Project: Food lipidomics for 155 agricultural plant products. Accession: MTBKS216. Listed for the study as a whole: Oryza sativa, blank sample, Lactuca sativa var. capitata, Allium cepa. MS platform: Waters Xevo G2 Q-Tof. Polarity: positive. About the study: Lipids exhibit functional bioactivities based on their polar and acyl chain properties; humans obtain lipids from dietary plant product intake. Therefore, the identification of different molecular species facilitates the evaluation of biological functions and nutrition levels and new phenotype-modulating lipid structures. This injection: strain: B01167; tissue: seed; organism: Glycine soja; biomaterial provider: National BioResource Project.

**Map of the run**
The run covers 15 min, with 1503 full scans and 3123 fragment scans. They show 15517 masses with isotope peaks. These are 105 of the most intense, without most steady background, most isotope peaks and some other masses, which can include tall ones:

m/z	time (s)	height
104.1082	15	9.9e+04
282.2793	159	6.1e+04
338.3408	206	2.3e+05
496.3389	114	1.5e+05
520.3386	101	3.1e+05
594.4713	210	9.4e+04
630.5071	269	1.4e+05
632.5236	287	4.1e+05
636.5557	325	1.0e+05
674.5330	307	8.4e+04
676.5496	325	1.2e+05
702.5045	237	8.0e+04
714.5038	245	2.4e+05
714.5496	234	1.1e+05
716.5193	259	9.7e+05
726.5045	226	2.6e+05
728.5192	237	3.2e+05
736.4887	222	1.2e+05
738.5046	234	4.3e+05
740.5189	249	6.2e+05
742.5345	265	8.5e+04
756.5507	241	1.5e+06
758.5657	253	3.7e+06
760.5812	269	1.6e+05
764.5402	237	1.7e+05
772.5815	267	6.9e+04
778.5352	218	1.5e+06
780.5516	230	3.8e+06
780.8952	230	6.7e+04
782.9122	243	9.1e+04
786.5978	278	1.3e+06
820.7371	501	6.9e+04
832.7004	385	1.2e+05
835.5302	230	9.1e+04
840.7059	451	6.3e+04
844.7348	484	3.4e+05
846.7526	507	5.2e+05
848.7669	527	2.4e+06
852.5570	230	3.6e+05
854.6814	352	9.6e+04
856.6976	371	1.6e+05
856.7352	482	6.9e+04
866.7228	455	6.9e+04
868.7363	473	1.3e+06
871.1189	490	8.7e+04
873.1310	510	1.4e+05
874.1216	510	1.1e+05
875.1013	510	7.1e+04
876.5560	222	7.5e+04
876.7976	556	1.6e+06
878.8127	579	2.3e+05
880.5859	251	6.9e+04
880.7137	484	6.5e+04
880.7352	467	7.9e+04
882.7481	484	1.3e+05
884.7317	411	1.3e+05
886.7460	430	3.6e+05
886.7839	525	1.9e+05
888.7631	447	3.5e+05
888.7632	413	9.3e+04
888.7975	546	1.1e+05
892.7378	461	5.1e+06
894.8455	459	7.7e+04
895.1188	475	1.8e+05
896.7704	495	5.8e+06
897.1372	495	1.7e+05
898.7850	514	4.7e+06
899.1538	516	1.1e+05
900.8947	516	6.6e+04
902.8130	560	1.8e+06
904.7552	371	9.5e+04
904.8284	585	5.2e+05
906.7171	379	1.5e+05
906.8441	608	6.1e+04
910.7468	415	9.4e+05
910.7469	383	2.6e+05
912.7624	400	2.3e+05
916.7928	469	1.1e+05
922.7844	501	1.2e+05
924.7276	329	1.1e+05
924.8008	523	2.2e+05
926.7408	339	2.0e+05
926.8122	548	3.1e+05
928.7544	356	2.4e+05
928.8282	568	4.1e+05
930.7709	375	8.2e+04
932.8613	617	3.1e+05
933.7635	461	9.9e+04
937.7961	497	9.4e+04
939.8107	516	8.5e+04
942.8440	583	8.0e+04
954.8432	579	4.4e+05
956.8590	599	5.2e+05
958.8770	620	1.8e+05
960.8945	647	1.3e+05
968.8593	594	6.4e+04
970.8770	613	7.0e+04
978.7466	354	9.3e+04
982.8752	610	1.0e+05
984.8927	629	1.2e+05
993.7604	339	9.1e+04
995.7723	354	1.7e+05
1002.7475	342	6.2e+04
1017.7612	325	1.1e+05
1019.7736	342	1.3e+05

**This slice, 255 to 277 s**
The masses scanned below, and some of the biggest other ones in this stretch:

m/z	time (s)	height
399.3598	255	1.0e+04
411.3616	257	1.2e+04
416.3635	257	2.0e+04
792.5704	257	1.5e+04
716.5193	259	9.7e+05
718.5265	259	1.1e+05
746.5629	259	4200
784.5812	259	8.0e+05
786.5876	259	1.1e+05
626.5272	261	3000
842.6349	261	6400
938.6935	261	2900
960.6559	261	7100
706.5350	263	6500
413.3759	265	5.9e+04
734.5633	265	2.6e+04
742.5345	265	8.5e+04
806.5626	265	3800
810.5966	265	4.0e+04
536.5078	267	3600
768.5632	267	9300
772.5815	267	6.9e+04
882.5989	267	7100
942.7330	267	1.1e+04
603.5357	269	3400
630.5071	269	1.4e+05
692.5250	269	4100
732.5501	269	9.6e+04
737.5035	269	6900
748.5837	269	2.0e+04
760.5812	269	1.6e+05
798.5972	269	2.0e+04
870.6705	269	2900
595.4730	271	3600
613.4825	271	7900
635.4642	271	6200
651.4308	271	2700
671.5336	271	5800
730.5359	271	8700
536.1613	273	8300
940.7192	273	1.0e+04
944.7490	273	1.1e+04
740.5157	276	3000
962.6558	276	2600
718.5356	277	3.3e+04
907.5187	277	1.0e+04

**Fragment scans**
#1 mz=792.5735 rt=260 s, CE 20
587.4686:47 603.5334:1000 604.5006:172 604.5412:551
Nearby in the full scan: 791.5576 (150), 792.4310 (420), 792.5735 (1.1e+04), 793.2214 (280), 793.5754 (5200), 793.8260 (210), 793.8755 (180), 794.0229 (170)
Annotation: The ion is C42H83NO10P+. Estimated probability 0.98.

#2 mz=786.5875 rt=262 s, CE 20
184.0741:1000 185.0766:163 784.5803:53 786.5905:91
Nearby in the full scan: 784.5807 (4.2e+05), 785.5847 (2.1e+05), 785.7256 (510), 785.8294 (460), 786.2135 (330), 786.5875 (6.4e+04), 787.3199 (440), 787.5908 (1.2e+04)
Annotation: Likely the lipid PC 36:3 (C44H82NO8P, [M+H]+). The selected precursor is its M+2 isotope peak. Estimated probability 0.85.

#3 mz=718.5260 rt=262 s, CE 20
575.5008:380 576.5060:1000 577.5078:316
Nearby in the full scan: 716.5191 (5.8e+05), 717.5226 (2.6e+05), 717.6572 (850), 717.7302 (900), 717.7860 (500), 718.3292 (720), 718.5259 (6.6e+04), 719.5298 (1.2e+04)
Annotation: The ion is C39H75NO8P+. The selected precursor is its M+2 isotope peak. Estimated probability 0.91.

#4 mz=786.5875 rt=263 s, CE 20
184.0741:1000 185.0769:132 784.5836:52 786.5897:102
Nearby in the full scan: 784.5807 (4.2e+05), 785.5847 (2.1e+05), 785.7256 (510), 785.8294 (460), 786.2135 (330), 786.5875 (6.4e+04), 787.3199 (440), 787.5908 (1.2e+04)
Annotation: Likely the lipid PC 36:3 (C44H82NO8P, [M+H]+). The selected precursor is its M+2 isotope peak. Estimated probability 0.82.

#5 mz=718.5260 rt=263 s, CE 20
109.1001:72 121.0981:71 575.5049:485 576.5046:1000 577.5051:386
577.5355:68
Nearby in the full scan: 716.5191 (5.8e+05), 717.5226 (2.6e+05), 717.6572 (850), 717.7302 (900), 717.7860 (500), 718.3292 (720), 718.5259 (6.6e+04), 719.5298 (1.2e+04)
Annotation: Tentatively the lipid PE 34:2 (C39H74NO8P, [M+H]+). The selected precursor is its M+2 isotope peak. Estimated probability 0.66.

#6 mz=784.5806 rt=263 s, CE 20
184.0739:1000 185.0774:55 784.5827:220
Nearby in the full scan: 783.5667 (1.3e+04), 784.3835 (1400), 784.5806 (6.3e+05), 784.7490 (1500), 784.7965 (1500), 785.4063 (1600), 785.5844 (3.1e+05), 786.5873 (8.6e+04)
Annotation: Ion C44H83NO8P+, likely [M+H]+ of C44H82NO8P; structure open. Estimated probability 0.81.

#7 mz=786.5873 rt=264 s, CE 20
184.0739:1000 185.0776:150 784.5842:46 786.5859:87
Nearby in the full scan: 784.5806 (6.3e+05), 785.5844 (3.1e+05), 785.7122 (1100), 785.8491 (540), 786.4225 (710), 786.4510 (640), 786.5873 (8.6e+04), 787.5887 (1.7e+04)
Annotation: Likely the lipid PC 36:3 (C44H82NO8P, [M+H]+). The selected precursor is its M+2 isotope peak. Estimated probability 0.81.

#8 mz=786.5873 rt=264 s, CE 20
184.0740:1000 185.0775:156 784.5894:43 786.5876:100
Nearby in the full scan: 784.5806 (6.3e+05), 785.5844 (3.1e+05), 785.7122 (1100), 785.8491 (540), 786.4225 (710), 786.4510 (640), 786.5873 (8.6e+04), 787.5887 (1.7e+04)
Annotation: Likely the lipid PC 36:3 (C44H82NO8P, [M+H]+). The selected precursor is its M+2 isotope peak. Estimated probability 0.85.

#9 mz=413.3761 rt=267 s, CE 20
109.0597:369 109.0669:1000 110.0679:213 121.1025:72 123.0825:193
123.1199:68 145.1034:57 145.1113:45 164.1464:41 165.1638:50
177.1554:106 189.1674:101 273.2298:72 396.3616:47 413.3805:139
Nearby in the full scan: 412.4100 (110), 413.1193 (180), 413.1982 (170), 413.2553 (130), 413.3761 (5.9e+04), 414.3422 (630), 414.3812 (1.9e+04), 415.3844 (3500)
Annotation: Tentative composition C29H49O+. A better scan would help confirm this. Much of the strong signal is not assigned to this ion.

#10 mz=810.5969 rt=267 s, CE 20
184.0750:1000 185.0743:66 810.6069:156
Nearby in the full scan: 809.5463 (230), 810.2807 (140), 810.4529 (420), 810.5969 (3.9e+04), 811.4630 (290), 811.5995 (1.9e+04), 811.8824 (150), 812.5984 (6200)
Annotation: Ion C46H85NO8P+, likely [M+H]+ of C46H84NO8P; structure open. Estimated probability 0.88.

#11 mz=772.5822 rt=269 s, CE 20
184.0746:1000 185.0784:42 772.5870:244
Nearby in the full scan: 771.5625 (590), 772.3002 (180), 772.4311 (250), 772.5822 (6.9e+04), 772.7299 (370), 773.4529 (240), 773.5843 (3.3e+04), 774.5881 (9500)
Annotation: Ion C43H83NO8P+, likely [M+H]+ of C43H82NO8P; structure open. Estimated probability 0.82. Class: Glycerophospholipids.

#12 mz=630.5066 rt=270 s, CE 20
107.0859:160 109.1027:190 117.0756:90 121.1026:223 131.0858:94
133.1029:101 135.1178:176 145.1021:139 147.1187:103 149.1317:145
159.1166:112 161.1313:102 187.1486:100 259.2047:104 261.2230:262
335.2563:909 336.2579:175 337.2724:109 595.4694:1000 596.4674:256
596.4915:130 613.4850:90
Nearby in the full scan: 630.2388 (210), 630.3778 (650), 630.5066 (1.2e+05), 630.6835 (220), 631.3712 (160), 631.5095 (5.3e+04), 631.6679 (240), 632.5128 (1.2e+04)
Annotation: Assigned ions: 596.4674 C38H62NO4+, 261.2230 C18H29O+. The ion is C39H68NO5+.

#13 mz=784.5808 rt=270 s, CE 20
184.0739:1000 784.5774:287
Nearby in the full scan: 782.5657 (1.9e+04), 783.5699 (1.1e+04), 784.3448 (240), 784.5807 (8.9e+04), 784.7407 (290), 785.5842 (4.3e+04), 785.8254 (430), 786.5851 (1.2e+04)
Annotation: Ion C44H83NO8P+, likely [M+H]+ of C44H82NO8P; structure open. Estimated probability 0.81. Class: Glycerophospholipids.

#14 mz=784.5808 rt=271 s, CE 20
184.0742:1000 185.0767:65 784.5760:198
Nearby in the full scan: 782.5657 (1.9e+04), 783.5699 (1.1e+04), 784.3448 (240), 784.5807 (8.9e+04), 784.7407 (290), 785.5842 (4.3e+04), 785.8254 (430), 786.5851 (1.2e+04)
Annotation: Ion C44H83NO8P+, likely [M+H]+ of C44H82NO8P; structure open. Estimated probability 0.81. Class: Glycerophospholipids.

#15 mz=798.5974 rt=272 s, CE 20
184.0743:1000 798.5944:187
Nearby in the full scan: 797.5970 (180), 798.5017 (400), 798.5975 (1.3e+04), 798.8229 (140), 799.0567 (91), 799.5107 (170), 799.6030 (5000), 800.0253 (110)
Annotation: The ion is C45H85NO8P+. Estimated probability 0.99.

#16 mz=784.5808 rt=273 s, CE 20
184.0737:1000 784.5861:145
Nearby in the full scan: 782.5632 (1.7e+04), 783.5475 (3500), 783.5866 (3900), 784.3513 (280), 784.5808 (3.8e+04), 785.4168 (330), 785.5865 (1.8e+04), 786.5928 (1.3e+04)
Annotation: Ion C44H83NO8P+, likely [M+H]+ of C44H82NO8P; structure open. Estimated probability 0.81. Class: Glycerophospholipids.

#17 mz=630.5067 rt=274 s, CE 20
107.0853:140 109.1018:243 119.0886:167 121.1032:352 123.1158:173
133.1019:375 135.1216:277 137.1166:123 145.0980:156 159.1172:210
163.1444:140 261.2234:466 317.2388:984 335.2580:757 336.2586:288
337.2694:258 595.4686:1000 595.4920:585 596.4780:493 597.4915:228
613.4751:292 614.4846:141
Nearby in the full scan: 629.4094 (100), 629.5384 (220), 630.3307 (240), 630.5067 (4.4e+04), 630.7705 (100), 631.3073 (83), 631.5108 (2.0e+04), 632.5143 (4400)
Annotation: The ion is C39H68NO5+.

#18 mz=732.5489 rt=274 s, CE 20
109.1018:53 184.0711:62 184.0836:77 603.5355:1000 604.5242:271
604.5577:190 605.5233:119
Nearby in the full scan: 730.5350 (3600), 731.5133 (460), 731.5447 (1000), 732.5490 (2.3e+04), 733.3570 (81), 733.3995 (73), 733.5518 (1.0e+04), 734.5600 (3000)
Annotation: The ion is C40H79NO8P+. Estimated probability 0.92.

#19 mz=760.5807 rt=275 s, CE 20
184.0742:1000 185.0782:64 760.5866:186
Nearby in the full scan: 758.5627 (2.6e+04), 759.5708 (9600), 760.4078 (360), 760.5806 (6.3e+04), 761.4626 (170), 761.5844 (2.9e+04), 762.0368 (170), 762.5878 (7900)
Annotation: Ion C42H83NO8P+, likely [M+H]+ of C42H82NO8P; structure open. Estimated probability 0.88. Class: Glycerophospholipids.

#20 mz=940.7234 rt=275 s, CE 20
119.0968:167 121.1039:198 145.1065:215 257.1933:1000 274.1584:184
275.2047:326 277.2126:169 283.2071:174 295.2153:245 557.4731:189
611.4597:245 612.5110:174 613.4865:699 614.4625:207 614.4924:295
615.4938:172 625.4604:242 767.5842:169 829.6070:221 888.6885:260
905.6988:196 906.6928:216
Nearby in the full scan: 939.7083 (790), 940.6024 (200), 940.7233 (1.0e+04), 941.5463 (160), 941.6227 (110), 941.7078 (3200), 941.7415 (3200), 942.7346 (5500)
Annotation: Precursor loses H2O + NH3 to 905.6988.

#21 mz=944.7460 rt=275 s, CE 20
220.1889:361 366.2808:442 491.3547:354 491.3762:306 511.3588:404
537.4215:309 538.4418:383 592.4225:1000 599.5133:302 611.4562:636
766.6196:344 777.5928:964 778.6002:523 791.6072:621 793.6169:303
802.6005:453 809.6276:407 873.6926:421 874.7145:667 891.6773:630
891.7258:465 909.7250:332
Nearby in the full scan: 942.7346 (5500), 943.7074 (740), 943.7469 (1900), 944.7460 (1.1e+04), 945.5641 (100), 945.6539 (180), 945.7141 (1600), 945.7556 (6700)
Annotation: Tentative composition C57H100NO9+. The selected precursor is its M+2 isotope peak. Estimated probability 0.83.

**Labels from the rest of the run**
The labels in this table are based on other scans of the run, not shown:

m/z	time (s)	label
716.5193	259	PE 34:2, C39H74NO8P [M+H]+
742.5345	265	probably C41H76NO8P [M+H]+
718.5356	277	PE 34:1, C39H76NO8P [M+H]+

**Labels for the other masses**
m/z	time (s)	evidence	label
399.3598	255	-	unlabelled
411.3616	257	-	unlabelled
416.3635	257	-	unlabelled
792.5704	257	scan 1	C42H83NO10P+
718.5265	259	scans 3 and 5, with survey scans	probably an isotope peak of 716.5193
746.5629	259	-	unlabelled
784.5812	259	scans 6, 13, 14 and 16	probably C44H82NO8P [M+H]+
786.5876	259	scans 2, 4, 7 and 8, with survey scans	probably an isotope peak of 784.5812
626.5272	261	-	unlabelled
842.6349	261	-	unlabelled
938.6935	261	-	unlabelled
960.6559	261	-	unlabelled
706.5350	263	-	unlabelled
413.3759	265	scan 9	tentatively C29H49O+ (the spectrum may be mixed)
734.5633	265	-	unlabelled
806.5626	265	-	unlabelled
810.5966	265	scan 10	probably C46H84NO8P [M+H]+
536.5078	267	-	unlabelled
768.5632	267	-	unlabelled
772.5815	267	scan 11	probably C43H82NO8P [M+H]+
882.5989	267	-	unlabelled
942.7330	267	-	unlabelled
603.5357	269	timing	probably an in-source fragment of the molecule that gives 732.5501 (C40H79NO8P+)
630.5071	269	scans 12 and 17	probably C39H68NO5+, which with 613.4825, 635.4642 and 595.4730 fits [M+NH4]+ of C39H64O5
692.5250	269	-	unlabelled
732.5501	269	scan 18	C40H79NO8P+
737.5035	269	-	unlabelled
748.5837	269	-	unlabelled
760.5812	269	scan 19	probably C42H82NO8P [M+H]+
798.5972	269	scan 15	C45H85NO8P+
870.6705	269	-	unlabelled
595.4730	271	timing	probably [M+H-H2O]+ of the molecule that gives 630.5071 (C39H64O5)
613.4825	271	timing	probably [M+H]+ of the molecule that gives 630.5071 (C39H64O5)
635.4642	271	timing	probably [M+Na]+ of the molecule that gives 630.5071 (C39H64O5)
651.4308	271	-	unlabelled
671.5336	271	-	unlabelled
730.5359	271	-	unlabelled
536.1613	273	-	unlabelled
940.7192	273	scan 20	unlabelled
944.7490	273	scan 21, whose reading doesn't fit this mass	unlabelled
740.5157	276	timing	probably [M+Na]+ of the molecule that gives 718.5356 (PE 34:1)
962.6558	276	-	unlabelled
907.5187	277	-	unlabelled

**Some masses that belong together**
- At 269 s, 4 masses probably come from one molecule, C39H64O5: 630.5071 [M+NH4]+, 613.4825 [M+H]+, 635.4642 [M+Na]+ and 595.4730 [M+H-H2O]+.
- At 277 s, 2 masses probably come from one molecule, PE 34:1 (C39H76NO8P): 718.5356 [M+H]+ and 740.5157 [M+Na]+.